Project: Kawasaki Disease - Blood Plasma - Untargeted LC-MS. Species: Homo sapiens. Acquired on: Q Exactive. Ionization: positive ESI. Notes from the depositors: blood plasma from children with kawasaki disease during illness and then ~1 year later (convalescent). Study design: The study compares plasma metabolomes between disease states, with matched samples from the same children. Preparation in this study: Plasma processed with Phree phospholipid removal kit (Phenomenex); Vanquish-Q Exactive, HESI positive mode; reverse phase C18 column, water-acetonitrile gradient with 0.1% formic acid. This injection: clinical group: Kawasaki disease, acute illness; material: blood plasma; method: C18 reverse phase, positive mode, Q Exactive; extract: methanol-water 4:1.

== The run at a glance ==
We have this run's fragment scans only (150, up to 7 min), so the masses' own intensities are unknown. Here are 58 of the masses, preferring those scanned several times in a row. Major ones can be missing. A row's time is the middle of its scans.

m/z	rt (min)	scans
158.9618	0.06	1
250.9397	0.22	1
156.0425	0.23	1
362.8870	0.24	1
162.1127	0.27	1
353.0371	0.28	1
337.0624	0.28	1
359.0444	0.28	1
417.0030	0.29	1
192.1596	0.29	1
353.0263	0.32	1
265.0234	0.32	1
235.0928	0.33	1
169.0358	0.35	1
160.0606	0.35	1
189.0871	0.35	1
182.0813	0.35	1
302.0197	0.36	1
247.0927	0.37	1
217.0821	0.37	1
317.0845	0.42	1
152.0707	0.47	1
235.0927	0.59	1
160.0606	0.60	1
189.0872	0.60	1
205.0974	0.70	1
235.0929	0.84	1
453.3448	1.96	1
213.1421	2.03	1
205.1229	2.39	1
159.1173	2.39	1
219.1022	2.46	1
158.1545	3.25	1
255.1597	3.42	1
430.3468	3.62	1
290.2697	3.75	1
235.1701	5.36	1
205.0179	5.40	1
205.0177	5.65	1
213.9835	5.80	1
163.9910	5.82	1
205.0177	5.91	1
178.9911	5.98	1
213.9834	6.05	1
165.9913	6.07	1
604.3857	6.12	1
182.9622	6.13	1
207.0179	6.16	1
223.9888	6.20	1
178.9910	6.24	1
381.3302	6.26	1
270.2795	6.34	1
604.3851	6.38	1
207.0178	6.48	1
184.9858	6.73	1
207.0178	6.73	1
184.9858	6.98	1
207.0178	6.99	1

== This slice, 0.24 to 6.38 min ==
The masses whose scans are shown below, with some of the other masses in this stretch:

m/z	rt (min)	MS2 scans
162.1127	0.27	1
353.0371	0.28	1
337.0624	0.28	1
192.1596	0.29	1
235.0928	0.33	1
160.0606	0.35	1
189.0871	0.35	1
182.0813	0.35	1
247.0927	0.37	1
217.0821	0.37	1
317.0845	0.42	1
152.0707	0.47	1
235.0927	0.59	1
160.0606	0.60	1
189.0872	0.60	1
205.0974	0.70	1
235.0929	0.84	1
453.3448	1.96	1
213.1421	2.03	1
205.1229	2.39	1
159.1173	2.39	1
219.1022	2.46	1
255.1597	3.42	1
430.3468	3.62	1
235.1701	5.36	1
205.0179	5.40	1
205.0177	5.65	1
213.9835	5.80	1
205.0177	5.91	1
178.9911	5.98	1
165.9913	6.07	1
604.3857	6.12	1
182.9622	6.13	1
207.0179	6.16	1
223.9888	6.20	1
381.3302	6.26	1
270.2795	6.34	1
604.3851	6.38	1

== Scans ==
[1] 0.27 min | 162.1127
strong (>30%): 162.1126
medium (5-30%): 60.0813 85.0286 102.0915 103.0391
Composition C7H16NO3+; not identified further. Estimated probability 1.00.
Assigned peaks:
60.0813: C3H10N+
85.0286: C4H5O2+
102.0915: C5H12NO+ loss of C2H4O2
103.0391: C4H7O3+ loss of C3H9N
162.1126: precursor

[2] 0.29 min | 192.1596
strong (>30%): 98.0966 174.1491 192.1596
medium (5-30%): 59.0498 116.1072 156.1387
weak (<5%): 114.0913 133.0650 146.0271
Neutral formula C9H21NO3 ([M+H]+); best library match Triisopropanolamine, SMILES CC(O)CN(CC(C)O)CC(C)O. Stereochemistry is not determined.
Assigned peaks:
59.0498: C3H7O+
98.0966: C6H12N+
114.0913: C6H12NO+
116.1072: C6H14NO+ loss of C3H8O2
156.1387: C9H18NO+ loss of 2 H2O
174.1491: C9H20NO2+ loss of H2O
192.1596: precursor

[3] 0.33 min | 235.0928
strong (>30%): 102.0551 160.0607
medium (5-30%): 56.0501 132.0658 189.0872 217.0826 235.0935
Likely Ethylenediaminetriacetic acid, O=C(O)CNCCN(CC(=O)O)CC(=O)O (C8H14N2O6, [M+H]+). Estimated probability 0.71.
Assigned peaks:
56.0501: C3H6N+
102.0551: C4H8NO2+ (piece *CCNCC(=O)O)
132.0658: C5H10NO3+
160.0607: C6H10NO4+ (piece *CCN(CC(=O)O)CC(=O)O)
189.0872: C7H13N2O4+ loss of CH2O2
217.0826: C8H13N2O5+ loss of H2O
235.0935: precursor
Structure candidates for C8H14N2O6 [M+H]+, most likely first:
Ethylenediaminetriacetic acid, O=C(O)CNCCN(CC(=O)O)CC(=O)O, p=71%
something else, p=29%

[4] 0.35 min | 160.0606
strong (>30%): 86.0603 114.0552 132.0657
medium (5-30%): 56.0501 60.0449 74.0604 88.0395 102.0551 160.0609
Composition C6H10NO4+; not identified further. May be an in-source fragment. Estimated probability 1.00.
Assigned peaks:
56.0501: C3H6N+
60.0449: C2H6NO+
74.0604: C3H8NO+ loss of C3H2O3
86.0603: C4H8NO+ loss of C2H2O3
88.0395: C3H6NO2+ loss of C3H4O2
102.0551: C4H8NO2+ loss of C2H2O2
114.0552: C5H8NO2+ loss of CH2O2
132.0657: C5H10NO3+ loss of CO
160.0609: precursor

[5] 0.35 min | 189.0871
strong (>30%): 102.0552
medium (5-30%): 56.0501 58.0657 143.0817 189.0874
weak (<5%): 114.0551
Composition C7H13N2O4+; not identified further. Estimated probability 1.00. Class: Carboxylic acids and derivatives.
Assigned peaks:
56.0501: C3H6N+
58.0657: C3H8N+
102.0552: C4H8NO2+ loss of C3H5NO2
114.0551: C5H8NO2+ loss of C2H5NO2
143.0817: C6H11N2O2+ loss of CH2O2
189.0874: precursor

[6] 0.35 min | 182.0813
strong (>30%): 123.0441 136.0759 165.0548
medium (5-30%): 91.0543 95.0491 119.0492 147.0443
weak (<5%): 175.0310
Level 2: Tyrosine | C9H11NO3 | [M+H]+ | NC(Cc1ccc(O)cc1)C(=O)O Regioisomers cannot be ruled out by MS2.
Assigned peaks:
91.0543: C7H7+ loss of C2H5NO3
95.0491: C6H7O+ loss of C3H5NO2
119.0492: C8H7O+ loss of CH5NO2
123.0441: C7H7O2+ loss of C2H5NO
136.0759: C8H10NO+ loss of CH2O2
147.0443: C9H7O2+ loss of H2O + NH3
165.0548: C9H9O3+ loss of NH3

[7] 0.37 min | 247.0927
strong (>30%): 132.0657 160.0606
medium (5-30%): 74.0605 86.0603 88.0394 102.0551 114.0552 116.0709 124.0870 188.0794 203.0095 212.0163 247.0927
Composition C9H15N2O6+; not identified further. Estimated probability 1.00.
Assigned peaks:
74.0605: C3H8NO+
86.0603: C4H8NO+
88.0394: C3H6NO2+
102.0551: C4H8NO2+
114.0552: C5H8NO2+
116.0709: C5H10NO2+
132.0657: C5H10NO3+
160.0606: C6H10NO4+ loss of C3H5NO2
247.0927: precursor
Structure candidates, most likely first:
O=C(O)CN(CO)CCN(CC(=O)O)CC(=O)O as [M+H-H2O]+, p=17%
C=[N+](CCN(CC(=O)O)CC(=O)O)CC(=O)O as [M]+, p=6%
something else, p=77%

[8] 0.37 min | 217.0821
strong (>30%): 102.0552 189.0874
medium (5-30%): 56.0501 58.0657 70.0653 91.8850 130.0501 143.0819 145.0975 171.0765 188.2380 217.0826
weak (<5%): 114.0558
Comes out with scan 3, and together they fit one molecule, C8H14N2O6, as [M+H]+ there and [M+H-H2O]+ here. The ion is then C8H13N2O5+.
Assigned peaks:
56.0501: C3H6N+
58.0657: C3H8N+
70.0653: C4H8N+
102.0552: C4H8NO2+
114.0558: C5H8NO2+
130.0501: C5H8NO3+ loss of C3H5NO2
143.0819: C6H11N2O2+ loss of C2H2O3
145.0975: C6H13N2O2+ loss of C2O3
171.0765: C7H11N2O3+ loss of CH2O2
189.0874: C7H13N2O4+ loss of CO
217.0826: precursor
Structure candidates, most likely first:
2-[4-(carboxymethyl)-3-oxopiperazin-1-yl]acetic acid, O=C(O)CN1CCN(CC(=O)O)C(=O)C1 as [M+H]+, p=29%
Ethylenediaminetriacetic acid, O=C(O)CNCCN(CC(=O)O)CC(=O)O as [M+H-H2O]+, p=18%
something else, p=53%

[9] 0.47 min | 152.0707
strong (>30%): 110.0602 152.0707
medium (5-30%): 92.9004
C8H10NO2+; most likely C8H9NO2 as [M+H]+. No structure assigned. Estimated probability 0.97.
Assigned peaks:
110.0602: C6H8NO+ loss of C2H2O
152.0707: precursor
Structure candidates for C8H9NO2 [M+H]+, most likely first:
Acetaminophen, CC(=O)Nc1ccc(O)cc1, p=44%
3-Acetamidophenol, CC(=O)Nc1cccc(O)c1, p=29%
something else, p=27%

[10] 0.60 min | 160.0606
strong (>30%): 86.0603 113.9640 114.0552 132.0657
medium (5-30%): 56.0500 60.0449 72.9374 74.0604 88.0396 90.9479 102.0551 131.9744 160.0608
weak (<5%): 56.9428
Composition C6H10NO4+; not identified further. May be an in-source fragment. Estimated probability 0.98.
Assigned peaks:
56.0500: C3H6N+
60.0449: C2H6NO+
74.0604: C3H8NO+ loss of C3H2O3
86.0603: C4H8NO+ loss of C2H2O3
88.0396: C3H6NO2+ loss of C3H4O2
102.0551: C4H8NO2+ loss of C2H2O2
114.0552: C5H8NO2+ loss of CH2O2
132.0657: C5H10NO3+ loss of CO
160.0608: precursor

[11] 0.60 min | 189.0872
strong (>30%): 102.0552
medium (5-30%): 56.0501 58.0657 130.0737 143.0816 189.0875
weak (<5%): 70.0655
Composition C7H13N2O4+; not identified further. Estimated probability 1.00. Class: Carboxylic acids and derivatives. May be an in-source fragment.
Assigned peaks:
56.0501: C3H6N+
58.0657: C3H8N+
70.0655: C4H8N+
102.0552: C4H8NO2+ loss of C3H5NO2
143.0816: C6H11N2O2+ loss of CH2O2
189.0875: precursor

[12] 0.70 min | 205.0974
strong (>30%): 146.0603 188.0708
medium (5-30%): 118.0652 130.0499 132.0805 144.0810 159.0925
Neutral formula C11H12N2O2 ([M+H]+); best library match Tryptophan, SMILES NC(Cc1c[nH]c2ccccc12)C(=O)O. Alternative with the same formula: O=C(O)CNCc1c[nH]c2ccccc12.
Assigned peaks:
118.0652: C8H8N+ loss of C3H5NO2
132.0805: C9H10N+ loss of C2H3NO2
144.0810: C10H10N+ loss of CH3NO2
146.0603: C9H8NO+ loss of C2H5NO
159.0925: C10H11N2+ loss of CH2O2
188.0708: C11H10NO2+ loss of NH3

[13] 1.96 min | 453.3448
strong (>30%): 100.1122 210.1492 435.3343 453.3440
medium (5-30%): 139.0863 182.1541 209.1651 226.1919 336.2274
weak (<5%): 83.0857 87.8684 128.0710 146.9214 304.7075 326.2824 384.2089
Composition C24H45N4O4+; not identified further. Estimated probability 1.00.
Assigned peaks:
83.0857: C6H11+
100.1122: C6H14N+
128.0710: C6H10NO2+
139.0863: C7H11N2O+
182.1541: C11H20NO+
209.1651: C12H21N2O+
210.1492: C12H20NO2+
226.1919: C12H24N3O+
336.2274: C18H30N3O3+
435.3343: C24H43N4O3+ loss of H2O
453.3440: precursor

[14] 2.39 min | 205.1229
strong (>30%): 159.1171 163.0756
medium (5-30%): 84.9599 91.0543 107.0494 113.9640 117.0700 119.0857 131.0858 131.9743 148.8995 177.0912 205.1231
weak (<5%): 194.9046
C13H18O3, seen as [M+H-H2O]+; assigned to 2-Hydroxyibuprofen, CC(C(=O)O)c1ccc(CC(C)(C)O)cc1. Estimated probability 0.91. Class: Phenylpropanoic acids.
Assigned peaks:
91.0543: C7H7+ benzyl/tropylium
107.0494: C7H7O+ loss of C6H10O
117.0700: C9H9+ loss of C4H8O2
119.0857: C9H11+ loss of C4H6O2
131.0858: C10H11+ loss of C3H6O2
159.1171: C12H15+ loss of CH2O2
163.0756: C10H11O2+ loss of C3H6
177.0912: C11H13O2+ loss of C2H4
205.1231: precursor
Structure candidates for C13H18O3 [M+H-H2O]+, most likely first:
2-Hydroxyibuprofen, CC(C(=O)O)c1ccc(CC(C)(C)O)cc1, p=91%
1-Hydroxyibuprofen, CC(C(=O)O)c1ccc(C(O)C(C)C)cc1, p=3%
something else, p=6%

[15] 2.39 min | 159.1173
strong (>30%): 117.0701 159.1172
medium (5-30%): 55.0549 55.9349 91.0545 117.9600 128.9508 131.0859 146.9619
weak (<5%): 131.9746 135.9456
Composition C12H15+; not identified further. May be an in-source fragment. Estimated probability 0.96.
Assigned peaks:
55.0549: C4H7+
91.0545: C7H7+ loss of C5H8
117.0701: C9H9+ loss of C3H6
131.0859: C10H11+ loss of C2H4
159.1172: precursor

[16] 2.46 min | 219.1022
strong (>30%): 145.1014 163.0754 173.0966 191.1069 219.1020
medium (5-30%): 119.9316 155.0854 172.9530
Composition C13H15O3+; not identified further. Estimated probability 1.00. Class: Phenylpropanoic acids.
Assigned peaks:
145.1014: C11H13+ loss of C2H2O3
155.0854: C12H11+ loss of CH2O2 + H2O
163.0754: C10H11O2+ loss of C3H4O
173.0966: C12H13O+ loss of CH2O2
191.1069: C12H15O2+ loss of CO
219.1020: precursor

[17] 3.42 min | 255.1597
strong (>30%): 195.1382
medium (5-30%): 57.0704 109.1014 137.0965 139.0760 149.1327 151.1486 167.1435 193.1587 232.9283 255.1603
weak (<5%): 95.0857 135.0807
C14H23O4+; most likely C14H22O4 as [M+H]+. No structure assigned. Estimated probability 0.91.
Assigned peaks:
57.0704: C4H9+
95.0857: C7H11+
109.1014: C8H13+
135.0807: C9H11O+
137.0965: C9H13O+
139.0760: C8H11O2+
149.1327: C11H17+
151.1486: C11H19+
167.1435: C11H19O+ loss of C3H4O3
193.1587: C13H21O+ loss of CH2O3
195.1382: C12H19O2+ loss of C2H4O2
255.1603: precursor

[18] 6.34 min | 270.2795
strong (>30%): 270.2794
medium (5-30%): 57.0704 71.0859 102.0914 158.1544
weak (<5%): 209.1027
C17H36NO+; most likely C17H35NO as [M+H]+. No structure assigned. Estimated probability 0.96.
Assigned peaks:
57.0704: C4H9+
71.0859: C5H11+
102.0914: C5H12NO+
158.1544: C9H20NO+
270.2794: precursor
Structure candidates for C17H35NO [M+H]+, most likely first:
N,N-bis(2-ethylhexyl)formamide, CCCCC(CC)CN(C=O)CC(CC)CCCC, p=28%
N,N-dioctylformamide, CCCCCCCCN(C=O)CCCCCCCC, p=6%
N-octylnonanamide, CCCCCCCCNC(=O)CCCCCCCC, p=4%
something else, p=62%

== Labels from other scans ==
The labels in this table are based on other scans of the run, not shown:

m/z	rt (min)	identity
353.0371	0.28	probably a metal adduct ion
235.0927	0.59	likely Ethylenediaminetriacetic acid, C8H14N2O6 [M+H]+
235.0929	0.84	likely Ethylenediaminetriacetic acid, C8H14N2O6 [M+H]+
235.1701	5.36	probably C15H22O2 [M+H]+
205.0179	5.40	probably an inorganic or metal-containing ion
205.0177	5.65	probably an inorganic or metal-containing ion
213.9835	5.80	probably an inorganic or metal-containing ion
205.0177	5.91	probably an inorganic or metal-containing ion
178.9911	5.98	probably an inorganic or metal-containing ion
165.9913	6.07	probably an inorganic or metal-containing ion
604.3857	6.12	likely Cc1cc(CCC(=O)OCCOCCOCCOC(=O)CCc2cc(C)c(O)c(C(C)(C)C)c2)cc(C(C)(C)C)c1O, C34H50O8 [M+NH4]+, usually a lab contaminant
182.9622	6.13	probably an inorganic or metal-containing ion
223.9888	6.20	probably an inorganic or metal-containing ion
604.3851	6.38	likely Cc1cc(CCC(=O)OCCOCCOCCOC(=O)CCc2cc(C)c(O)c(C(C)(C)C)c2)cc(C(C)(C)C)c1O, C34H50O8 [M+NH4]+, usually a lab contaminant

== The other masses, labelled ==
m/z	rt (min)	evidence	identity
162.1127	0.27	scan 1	C7H16NO3+
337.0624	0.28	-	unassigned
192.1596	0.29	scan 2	putatively Triisopropanolamine, C9H21NO3 [M+H]+, usually a lab contaminant
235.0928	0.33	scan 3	likely Ethylenediaminetriacetic acid, C8H14N2O6 [M+H]+
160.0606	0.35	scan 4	C6H10NO4+
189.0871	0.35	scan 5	C7H13N2O4+
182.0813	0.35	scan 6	putatively Tyrosine, C9H11NO3 [M+H]+
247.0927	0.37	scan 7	C9H15N2O6+
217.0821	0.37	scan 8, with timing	probably [M+H-H2O]+ of the molecule that gives 235.0928 (likely Ethylenediaminetriacetic acid)
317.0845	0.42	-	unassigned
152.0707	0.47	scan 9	probably C8H9NO2 [M+H]+
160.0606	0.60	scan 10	C6H10NO4+
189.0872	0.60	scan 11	C7H13N2O4+
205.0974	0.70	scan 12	putatively Tryptophan or an isomer, C11H12N2O2 [M+H]+
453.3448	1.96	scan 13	C24H45N4O4+
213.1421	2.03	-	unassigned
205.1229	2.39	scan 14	2-Hydroxyibuprofen, C13H18O3 [M+H-H2O]+
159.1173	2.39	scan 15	probably C12H15+
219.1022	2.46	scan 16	C13H15O3+
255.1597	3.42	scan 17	probably C14H22O4 [M+H]+
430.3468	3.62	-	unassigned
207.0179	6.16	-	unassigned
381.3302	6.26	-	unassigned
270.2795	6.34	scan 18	probably C17H35NO [M+H]+

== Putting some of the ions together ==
- At 0.33 min, 2 masses probably come from one molecule, likely Ethylenediaminetriacetic acid (C8H14N2O6): 235.0928 [M+H]+ and 217.0821 [M+H-H2O]+.